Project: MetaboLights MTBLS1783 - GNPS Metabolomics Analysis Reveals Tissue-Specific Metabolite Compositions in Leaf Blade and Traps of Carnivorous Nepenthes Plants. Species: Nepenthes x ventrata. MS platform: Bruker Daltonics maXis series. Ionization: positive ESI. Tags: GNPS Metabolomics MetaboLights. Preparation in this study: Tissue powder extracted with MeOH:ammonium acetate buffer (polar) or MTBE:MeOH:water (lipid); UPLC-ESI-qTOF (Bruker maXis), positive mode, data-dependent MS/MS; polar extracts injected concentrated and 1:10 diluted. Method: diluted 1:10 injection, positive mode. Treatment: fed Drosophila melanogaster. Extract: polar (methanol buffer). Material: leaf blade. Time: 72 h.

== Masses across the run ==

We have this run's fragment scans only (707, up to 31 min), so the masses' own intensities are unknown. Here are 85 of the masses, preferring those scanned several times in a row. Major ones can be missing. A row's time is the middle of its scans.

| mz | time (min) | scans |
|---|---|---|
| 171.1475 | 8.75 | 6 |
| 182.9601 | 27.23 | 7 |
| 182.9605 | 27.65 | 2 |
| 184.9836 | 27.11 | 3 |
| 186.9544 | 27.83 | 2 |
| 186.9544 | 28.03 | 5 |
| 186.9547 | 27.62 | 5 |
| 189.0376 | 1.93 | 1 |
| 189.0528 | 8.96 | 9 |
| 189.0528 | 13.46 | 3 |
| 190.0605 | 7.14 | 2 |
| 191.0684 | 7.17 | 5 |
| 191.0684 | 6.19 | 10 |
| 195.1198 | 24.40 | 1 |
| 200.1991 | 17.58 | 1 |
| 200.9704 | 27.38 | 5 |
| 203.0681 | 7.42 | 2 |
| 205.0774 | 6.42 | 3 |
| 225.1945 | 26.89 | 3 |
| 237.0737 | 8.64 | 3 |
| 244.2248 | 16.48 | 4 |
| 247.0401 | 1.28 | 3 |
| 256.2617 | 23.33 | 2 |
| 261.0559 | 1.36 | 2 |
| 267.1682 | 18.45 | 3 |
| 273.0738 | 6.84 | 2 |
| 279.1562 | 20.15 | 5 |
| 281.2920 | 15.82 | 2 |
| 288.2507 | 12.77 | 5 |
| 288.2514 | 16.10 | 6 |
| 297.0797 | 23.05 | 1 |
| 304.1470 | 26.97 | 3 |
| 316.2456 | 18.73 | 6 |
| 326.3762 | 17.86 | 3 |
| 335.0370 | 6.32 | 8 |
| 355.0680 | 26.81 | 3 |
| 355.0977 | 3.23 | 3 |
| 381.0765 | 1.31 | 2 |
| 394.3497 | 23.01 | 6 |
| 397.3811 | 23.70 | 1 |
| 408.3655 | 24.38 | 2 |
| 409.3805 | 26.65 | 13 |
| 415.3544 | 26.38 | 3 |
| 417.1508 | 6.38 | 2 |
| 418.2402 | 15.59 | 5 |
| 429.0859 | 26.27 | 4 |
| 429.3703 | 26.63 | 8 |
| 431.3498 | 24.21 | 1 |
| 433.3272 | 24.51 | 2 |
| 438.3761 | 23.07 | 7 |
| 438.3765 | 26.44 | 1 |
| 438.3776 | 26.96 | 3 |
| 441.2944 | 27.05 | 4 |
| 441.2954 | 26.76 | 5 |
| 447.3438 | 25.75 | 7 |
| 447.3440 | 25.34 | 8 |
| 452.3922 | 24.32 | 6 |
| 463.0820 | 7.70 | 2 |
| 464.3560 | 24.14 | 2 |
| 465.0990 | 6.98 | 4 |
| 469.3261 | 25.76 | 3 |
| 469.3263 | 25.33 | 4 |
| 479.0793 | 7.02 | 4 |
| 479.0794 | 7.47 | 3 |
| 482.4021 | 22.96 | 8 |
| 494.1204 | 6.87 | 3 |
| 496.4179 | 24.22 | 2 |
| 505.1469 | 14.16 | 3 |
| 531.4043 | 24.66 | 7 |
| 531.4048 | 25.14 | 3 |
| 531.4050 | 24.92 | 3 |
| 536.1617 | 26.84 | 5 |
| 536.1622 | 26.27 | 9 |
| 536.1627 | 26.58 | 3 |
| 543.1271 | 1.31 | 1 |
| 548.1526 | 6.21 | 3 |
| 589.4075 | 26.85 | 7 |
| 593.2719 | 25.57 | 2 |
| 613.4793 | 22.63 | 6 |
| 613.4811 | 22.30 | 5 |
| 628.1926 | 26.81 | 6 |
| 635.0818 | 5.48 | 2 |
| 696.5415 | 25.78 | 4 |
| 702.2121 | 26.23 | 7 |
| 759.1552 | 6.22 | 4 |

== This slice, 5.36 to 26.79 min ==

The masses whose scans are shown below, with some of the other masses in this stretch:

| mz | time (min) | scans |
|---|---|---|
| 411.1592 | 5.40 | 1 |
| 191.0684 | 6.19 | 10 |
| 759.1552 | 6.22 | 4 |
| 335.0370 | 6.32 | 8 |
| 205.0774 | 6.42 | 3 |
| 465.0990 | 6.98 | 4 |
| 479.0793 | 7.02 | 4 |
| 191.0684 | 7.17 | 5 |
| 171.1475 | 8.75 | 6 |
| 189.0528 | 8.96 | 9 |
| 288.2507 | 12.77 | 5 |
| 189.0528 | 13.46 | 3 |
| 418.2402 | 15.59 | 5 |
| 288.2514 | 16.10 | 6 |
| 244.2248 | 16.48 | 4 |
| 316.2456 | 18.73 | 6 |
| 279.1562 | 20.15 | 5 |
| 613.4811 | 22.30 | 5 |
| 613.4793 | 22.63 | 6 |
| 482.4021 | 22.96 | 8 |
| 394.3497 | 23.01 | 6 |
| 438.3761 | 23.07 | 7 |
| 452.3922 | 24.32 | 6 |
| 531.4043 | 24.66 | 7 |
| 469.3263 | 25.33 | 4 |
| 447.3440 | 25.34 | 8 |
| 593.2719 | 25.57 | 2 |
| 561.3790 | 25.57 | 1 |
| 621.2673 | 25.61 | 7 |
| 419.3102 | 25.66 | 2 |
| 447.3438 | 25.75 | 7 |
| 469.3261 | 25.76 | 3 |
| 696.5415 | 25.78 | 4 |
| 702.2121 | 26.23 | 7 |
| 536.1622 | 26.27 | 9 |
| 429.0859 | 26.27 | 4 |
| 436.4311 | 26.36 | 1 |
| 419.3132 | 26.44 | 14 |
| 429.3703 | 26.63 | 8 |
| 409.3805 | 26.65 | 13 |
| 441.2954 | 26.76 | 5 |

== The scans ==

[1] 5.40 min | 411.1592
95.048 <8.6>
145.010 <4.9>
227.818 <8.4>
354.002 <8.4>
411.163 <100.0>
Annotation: Ion formula probably C18H28NaO9+. Another ion of the same compound would help confirm this.

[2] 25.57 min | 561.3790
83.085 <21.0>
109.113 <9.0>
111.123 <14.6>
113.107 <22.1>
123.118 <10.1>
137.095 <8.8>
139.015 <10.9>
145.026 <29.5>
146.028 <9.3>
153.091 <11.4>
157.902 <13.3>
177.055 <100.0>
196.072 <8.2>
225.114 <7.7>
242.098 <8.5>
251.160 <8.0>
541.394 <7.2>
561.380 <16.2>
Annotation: Tentatively COc1cc(C=CC(=O)OCC2COC(=O)CCCCCCCCCCCCCCCCCCCO2)ccc1O (C33H52O7, [M+H]+). This scan alone may not settle the call.
Peak formulas, by exact mass: 83.085 C6H11+; 137.095 C9H13O+; 153.091 C9H13O2+; 177.055 C10H9O3+; 561.380 precursor
Structure candidates for C33H52O7 [M+H]+, most likely first: 69% COc1cc(C=CC(=O)OCC2COC(=O)CCCCCCCCCCCCCCCCCCCO2)ccc1O; 31% other

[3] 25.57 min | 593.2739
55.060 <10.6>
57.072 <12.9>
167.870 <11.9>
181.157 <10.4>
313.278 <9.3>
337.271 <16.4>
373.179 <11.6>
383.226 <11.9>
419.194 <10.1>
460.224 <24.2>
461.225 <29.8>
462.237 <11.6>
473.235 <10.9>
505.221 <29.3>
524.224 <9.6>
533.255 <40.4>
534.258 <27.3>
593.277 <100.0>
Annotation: Ion formula probably C35H37N4O5+.
Peak formulas, by exact mass: 373.179 C25H25O3+; 419.194 C25H27N2O4+; 462.237 C27H32N3O4+; 505.221 C31H29N4O3+; 533.255 C33H33N4O3+; 534.258 C33H34N4O3+•; 593.277 precursor

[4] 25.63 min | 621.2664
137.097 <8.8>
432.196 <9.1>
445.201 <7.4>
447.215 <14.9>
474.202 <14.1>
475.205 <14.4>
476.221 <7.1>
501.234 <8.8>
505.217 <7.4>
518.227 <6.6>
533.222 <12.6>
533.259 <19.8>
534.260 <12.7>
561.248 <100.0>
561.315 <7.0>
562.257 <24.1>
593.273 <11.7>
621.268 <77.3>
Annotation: Losses from the precursor: CO to 593.273, C2H4O2 to 561.248. Small ions: 137.097 C9H13O+. No confident formula. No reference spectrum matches.

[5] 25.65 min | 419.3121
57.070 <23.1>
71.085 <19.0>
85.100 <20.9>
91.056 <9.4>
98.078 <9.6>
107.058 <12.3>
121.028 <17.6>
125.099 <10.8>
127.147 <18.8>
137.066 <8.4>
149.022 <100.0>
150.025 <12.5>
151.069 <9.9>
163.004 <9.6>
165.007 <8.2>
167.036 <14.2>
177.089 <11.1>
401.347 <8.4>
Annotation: Ion C26H43O4+, likely [M+H]+ of C26H42O4; structure open. Class: Benzene and substituted derivatives.
Peak formulas, by exact mass: 57.070 C4H9+; 71.085 C5H11+; 85.100 C6H13+; 121.028 C7H5O2+; 127.147 C9H19+; 149.022 C8H5O3+
Structure candidates for C26H42O4 [M+H]+, most likely first: 26% Diisononyl phthalate, CC(C)CCCCCCOC(=O)c1ccccc1C(=O)OCCCCCCC(C)C; 7% bis(4,6-dimethylheptyl) benzene-1,2-dicarboxylate, CC(C)CC(C)CCCOC(=O)c1ccccc1C(=O)OCCCC(C)CC(C)C; 6% Octyl decyl phthalate, CCCCCCCCCCOC(=O)c1ccccc1C(=O)OCCCCCCCC; 6% bis(4,5-dimethylheptyl) benzene-1,2-dicarboxylate, CCC(C)C(C)CCCOC(=O)c1ccccc1C(=O)OCCCC(C)C(C)CC; 5% 2-O-heptan-4-yl 1-O-undecyl benzene-1,2-dicarboxylate, CCCCCCCCCCCOC(=O)c1ccccc1C(=O)OC(CCC)CCC; 50% other

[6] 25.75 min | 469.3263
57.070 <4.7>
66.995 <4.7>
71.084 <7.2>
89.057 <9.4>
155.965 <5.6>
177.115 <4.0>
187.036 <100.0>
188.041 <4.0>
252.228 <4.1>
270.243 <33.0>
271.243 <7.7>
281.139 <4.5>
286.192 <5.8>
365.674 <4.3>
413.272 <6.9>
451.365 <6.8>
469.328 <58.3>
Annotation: Ion formula probably C28H46NaO4+. Another ion of the same compound would help confirm this.
Peak formulas, by exact mass: 57.070 C4H9+; 187.036 C9H8NaO3+; 271.243 C20H31+; 469.328 precursor

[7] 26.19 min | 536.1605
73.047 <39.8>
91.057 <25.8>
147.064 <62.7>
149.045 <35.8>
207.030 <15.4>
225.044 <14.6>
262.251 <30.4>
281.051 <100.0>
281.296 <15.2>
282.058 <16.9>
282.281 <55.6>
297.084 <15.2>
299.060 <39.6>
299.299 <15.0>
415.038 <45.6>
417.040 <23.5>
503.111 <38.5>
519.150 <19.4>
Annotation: No confident formula. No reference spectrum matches.

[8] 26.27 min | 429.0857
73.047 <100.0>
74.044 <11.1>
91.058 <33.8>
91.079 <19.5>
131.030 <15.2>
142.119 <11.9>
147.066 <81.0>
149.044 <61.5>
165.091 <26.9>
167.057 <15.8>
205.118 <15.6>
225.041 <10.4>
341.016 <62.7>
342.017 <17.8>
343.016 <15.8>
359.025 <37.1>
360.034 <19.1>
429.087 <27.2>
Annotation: Likely siloxane background ion.

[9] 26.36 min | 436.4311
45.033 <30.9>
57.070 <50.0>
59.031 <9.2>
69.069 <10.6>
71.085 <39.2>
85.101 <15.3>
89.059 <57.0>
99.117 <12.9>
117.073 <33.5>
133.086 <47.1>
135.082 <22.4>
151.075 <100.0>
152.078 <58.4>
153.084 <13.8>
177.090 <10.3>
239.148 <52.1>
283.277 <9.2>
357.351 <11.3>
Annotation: Small ions: 99.117 C7H15+, 89.059 C4H9O2+, 85.101 C6H13+, 71.085 C5H11+, 69.069 C5H9+, 57.070 C4H9+, 45.033 C2H5O+. Often a marker: 89.059 (polyethylene glycol unit); isomers are possible. No confident formula. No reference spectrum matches.

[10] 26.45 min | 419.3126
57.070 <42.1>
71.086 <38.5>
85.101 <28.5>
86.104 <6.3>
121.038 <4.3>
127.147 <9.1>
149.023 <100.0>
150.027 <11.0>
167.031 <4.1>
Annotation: Small ions: 127.147 C9H19+, 85.101 C6H13+, 71.086 C5H11+, 57.070 C4H9+. No confident formula. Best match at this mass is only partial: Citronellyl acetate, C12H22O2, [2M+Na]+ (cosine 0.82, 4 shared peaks). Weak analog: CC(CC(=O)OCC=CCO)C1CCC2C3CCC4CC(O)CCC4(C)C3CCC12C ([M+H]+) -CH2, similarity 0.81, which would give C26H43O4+.

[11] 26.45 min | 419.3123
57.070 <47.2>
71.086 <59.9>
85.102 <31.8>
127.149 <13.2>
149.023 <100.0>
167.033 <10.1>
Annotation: Tentative formulas, best first: C26H43O4+, score 0.67. Assuming C26H43O4+: peaks explained: 167.033 C8H7O4+, 149.023 C8H5O3+, 127.149 C9H19+, 85.102 C6H13+, 71.086 C5H11+, 57.070 C4H9+. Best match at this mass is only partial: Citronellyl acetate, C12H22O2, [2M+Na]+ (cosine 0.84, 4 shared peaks). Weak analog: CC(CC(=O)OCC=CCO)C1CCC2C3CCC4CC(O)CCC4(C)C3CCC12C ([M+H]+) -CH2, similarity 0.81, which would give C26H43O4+.

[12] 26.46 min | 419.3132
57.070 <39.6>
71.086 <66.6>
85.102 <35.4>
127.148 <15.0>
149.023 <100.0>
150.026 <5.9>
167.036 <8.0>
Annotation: Small ions: 127.148 C9H19+, 85.102 C6H13+, 71.086 C5H11+, 57.070 C4H9+. No confident formula. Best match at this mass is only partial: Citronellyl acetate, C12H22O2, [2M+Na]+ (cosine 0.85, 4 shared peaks).

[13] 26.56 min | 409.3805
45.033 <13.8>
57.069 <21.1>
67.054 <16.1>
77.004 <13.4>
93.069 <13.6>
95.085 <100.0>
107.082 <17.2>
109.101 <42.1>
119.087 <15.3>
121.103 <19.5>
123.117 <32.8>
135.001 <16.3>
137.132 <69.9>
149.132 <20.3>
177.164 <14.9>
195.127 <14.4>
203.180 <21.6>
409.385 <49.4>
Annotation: Ion formula probably C30H49+.
Peak formulas, by exact mass: 57.069 C4H9+; 67.054 C5H7+; 93.069 C7H9+; 95.085 C7H11+; 109.101 C8H13+; 123.117 C9H15+; 137.132 C10H17+; 149.132 C11H17+; 177.164 C13H21+; 203.180 C15H23+; 409.385 precursor

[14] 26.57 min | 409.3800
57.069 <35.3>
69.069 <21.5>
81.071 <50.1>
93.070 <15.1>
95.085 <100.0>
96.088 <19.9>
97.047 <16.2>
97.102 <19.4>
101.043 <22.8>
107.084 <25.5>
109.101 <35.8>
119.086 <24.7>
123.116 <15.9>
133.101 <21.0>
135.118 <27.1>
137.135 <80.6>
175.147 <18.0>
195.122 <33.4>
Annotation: The ion is C30H49+.

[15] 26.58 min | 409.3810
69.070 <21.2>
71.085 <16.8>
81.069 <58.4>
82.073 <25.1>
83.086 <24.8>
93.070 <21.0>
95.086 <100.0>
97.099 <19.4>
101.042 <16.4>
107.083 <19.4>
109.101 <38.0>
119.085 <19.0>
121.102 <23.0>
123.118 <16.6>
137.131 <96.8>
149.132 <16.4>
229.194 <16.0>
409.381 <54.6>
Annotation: Ion C30H49+, likely [M+H-H2O]+ of C30H50O; structure open. This scan alone may not settle the call.
Peak formulas, by exact mass: 69.070 C5H9+; 71.085 C5H11+; 81.069 C6H9+; 83.086 C6H11+; 93.070 C7H9+; 95.086 C7H11+; 109.101 C8H13+; 119.085 C9H11+; 121.102 C9H13+; 137.131 C10H17+; 149.132 C11H17+; 229.194 C17H25+; 409.381 precursor

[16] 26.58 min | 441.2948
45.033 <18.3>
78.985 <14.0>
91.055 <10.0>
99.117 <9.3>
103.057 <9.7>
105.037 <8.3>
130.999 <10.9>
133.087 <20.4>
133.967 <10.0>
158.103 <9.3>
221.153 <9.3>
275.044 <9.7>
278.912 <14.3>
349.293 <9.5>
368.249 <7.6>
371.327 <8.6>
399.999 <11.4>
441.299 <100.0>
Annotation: Ion formula probably C28H41O4+. This scan alone may not settle the call.

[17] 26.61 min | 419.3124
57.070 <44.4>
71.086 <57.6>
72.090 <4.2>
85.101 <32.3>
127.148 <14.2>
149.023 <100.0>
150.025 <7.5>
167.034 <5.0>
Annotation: Tentative formulas, best first: C26H43O4+, score 0.67. Assuming C26H43O4+: fragment formulas: 167.034 C8H7O4+, 149.023 C8H5O3+, 127.148 C9H19+, 85.101 C6H13+, 71.086 C5H11+, 57.070 C4H9+. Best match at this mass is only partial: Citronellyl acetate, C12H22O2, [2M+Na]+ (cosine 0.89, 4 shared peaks). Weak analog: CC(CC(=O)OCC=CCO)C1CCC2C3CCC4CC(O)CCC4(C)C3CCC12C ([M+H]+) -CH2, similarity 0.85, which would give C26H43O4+.

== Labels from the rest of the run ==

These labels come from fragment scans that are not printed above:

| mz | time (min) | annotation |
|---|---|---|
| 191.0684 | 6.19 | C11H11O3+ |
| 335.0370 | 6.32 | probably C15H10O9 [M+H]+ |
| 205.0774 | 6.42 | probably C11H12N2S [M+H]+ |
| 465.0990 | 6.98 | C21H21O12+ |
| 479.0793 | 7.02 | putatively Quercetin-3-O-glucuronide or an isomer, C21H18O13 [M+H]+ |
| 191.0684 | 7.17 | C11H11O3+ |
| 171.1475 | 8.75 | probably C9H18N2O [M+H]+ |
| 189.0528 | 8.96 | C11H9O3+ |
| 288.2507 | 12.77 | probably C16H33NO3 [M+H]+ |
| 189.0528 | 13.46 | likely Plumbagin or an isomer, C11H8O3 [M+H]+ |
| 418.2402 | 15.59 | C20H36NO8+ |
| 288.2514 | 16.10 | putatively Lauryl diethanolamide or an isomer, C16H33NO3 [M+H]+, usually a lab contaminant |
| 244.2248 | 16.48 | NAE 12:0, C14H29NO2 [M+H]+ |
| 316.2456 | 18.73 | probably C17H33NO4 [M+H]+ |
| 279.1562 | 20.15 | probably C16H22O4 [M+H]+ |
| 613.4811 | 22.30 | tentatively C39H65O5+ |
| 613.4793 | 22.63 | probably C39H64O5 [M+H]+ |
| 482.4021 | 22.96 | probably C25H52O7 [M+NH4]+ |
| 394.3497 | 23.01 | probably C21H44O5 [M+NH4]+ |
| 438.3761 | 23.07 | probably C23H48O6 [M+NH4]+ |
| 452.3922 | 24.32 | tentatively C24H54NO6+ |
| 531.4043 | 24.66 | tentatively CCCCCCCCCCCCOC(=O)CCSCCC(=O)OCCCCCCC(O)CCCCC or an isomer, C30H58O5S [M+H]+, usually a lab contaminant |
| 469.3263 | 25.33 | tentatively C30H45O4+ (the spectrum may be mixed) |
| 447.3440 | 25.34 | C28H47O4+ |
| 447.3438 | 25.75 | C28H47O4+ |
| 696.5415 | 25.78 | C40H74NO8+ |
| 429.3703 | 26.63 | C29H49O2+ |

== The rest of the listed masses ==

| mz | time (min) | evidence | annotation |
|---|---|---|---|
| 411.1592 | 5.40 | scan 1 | tentatively C18H28NaO9+ |
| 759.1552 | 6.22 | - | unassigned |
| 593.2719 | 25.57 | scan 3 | tentatively C35H37N4O5+ |
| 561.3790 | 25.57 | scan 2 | tentatively COc1cc(C=CC(=O)OCC2COC(=O)CCCCCCCCCCCCCCCCCCCO2)ccc1O, C33H52O7 [M+H]+ |
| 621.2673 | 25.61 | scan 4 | unassigned |
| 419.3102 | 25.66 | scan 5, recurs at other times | probably C26H42O4 [M+H]+ (perhaps background, or a peak's tail) |
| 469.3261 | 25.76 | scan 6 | tentatively C28H46NaO4+ |
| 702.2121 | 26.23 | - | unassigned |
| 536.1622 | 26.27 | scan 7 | unassigned |
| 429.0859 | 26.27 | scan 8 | probably a siloxane background ion |
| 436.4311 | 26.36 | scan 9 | unassigned |
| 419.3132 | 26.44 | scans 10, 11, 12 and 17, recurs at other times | unassigned (perhaps background, or a peak's tail) |
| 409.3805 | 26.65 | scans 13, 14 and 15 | probably C30H50O [M+H-H2O]+ |
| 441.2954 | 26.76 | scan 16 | tentatively C28H41O4+ |